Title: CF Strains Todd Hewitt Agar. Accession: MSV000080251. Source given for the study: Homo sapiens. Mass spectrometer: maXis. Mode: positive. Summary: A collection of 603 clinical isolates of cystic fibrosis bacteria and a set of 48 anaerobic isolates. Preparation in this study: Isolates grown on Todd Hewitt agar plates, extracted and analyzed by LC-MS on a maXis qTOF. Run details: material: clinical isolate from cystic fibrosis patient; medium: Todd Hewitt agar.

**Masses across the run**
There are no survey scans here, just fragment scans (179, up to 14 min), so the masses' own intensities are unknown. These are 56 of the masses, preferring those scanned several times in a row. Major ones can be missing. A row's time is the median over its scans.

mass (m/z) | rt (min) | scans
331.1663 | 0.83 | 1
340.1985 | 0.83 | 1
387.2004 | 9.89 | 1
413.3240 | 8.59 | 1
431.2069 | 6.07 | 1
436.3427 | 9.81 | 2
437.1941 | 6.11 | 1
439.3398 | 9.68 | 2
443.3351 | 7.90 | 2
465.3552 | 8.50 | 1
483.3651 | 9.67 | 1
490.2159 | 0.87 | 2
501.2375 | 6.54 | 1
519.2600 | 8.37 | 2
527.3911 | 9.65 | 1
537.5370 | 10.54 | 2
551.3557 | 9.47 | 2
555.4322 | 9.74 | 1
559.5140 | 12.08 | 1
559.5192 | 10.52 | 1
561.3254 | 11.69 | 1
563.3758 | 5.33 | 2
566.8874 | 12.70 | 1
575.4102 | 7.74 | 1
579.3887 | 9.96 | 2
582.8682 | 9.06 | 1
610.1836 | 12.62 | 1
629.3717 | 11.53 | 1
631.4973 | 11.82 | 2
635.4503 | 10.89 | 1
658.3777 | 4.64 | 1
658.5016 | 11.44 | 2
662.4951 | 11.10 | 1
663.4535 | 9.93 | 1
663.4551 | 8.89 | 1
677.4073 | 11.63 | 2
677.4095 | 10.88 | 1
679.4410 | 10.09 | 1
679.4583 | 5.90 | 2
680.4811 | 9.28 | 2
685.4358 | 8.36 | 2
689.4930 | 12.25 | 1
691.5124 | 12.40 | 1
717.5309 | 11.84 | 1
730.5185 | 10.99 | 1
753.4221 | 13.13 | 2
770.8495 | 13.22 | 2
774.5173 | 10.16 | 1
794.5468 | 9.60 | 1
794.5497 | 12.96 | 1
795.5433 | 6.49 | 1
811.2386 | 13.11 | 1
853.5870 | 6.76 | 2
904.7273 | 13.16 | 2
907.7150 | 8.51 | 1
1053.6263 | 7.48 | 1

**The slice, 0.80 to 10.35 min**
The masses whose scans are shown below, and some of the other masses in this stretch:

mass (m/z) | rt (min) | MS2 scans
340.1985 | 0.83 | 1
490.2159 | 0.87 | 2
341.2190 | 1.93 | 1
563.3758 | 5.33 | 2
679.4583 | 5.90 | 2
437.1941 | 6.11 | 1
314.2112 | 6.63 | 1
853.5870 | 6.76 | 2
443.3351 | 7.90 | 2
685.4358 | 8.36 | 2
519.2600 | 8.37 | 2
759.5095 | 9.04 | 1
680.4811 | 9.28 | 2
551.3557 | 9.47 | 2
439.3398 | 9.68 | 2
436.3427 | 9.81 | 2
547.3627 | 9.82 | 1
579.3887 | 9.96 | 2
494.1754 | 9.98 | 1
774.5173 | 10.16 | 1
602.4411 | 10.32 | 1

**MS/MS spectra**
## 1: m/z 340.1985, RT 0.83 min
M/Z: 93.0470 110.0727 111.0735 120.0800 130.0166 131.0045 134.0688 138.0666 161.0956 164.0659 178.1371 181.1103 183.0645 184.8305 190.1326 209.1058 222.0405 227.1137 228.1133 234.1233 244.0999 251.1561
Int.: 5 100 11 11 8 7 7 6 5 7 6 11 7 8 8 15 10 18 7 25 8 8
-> Ion C15H26N5O4+, likely [M+H]+ of C15H25N5O4; structure open.
Peak formulas, by exact mass:
- m/z 234.1233 C12H16N3O2+
- m/z 228.1133 C13H14N3O+
- m/z 227.1137 C9H15N4O3+
- m/z 209.1058 C14H13N2+
- m/z 190.1326 C11H16N3+
- m/z 164.0659 C4H10N3O4+
- m/z 161.0956 C11H13O+
- m/z 138.0666 C6H8N3O+
- m/z 120.0800 C8H10N+
Ranked candidates for C15H25N5O4 [M+H]+:
- CCC(C)C(NC(=O)C(C)NC(=O)C(N)Cc1cnc[nH]1)C(=O)O: 0.16
- CC(C)CC(N)C(=O)NC(C)C(=O)NC(Cc1cnc[nH]1)C(=O)O: 0.07
- CCC(C)C(NC(=O)C(N)Cc1cnc[nH]1)C(=O)NC(C)C(=O)O: 0.06
- CC(C)CC(NC(=O)C(C)NC(=O)C(N)Cc1cnc[nH]1)C(=O)O: 0.06
- CCC(C)C(N)C(=O)NC(Cc1cnc[nH]1)C(=O)NC(C)C(=O)O: 0.03
- something else: 0.62

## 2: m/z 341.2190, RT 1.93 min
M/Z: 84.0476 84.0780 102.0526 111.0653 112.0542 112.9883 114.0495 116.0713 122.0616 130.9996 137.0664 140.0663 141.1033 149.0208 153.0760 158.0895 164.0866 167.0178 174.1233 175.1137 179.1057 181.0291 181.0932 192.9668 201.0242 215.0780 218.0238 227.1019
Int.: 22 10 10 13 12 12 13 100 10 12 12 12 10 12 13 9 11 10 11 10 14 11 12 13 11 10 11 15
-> By mass alone: 116.0713 C5H10NO2+, 111.0653 C4H7N4+. Formula: undetermined. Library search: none.

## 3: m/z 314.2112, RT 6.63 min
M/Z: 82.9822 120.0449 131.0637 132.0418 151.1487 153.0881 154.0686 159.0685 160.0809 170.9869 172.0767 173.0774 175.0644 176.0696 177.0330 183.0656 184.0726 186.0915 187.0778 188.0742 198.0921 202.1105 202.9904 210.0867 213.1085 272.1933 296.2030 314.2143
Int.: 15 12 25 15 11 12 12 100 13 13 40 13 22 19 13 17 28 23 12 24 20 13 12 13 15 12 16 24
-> Ion C20H28NO2+, likely [M+H]+ of C20H27NO2; structure open.

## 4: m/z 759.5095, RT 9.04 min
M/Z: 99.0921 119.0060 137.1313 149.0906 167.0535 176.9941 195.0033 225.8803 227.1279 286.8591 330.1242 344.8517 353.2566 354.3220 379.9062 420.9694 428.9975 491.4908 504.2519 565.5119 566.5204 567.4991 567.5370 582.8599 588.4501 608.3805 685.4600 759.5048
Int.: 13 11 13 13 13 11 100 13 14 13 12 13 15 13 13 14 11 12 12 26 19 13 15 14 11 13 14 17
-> By mass alone: 149.0906 C5H13N2O3+, 99.0921 C5H11N2+. Formula: undetermined. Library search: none.

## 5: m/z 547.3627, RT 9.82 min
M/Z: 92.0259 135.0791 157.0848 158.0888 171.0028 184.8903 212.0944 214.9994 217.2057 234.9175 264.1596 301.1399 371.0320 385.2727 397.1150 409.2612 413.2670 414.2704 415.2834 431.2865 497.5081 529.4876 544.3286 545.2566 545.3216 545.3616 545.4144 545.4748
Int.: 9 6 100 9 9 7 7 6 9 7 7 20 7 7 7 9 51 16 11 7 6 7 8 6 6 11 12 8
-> Ion formula probably C32H51O7+.
Peak formulas, by exact mass:
- m/z 415.2834 C26H39O4+
- m/z 413.2670 C26H37O4+
- m/z 385.2727 C25H37O3+
- m/z 301.1399 C18H21O4+
- m/z 157.0848 C8H13O3+
- m/z 135.0791 C9H11O+

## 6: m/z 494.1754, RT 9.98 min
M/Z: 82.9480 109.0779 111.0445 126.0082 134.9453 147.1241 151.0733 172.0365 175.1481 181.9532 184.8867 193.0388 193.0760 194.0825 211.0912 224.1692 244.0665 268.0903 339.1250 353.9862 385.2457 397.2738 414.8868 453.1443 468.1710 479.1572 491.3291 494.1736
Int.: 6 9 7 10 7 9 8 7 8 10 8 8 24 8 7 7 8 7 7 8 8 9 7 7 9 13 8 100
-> By mass alone: 147.1241 C5H15N4O+, 111.0445 C6H7O2+. Formula: undetermined. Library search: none.

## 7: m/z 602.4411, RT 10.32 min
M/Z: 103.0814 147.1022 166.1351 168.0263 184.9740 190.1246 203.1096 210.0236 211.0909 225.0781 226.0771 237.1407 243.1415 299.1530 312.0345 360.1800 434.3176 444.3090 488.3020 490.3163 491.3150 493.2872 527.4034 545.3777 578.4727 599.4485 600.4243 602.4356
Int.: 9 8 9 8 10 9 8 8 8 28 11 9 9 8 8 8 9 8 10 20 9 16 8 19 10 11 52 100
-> Ion formula probably C34H61NNaO6+. This scan alone may not settle the call.

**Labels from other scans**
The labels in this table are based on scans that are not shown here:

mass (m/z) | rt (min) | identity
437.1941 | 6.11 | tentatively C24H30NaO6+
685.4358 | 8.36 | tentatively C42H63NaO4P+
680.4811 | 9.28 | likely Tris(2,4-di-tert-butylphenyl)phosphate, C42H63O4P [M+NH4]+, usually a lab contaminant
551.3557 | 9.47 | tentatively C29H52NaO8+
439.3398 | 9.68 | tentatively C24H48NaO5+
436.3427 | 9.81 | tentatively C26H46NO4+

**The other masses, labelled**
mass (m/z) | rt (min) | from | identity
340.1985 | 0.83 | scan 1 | probably C15H25N5O4 [M+H]+
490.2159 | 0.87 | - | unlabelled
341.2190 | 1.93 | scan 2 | unlabelled
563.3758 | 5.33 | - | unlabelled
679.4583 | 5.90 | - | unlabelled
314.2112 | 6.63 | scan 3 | probably C20H27NO2 [M+H]+
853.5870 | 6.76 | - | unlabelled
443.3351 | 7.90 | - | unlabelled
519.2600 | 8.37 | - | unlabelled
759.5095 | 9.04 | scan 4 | unlabelled
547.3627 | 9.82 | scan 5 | tentatively C32H51O7+
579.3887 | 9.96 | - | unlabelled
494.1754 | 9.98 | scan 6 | unlabelled
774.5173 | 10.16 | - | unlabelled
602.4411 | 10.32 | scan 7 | tentatively C34H61NNaO6+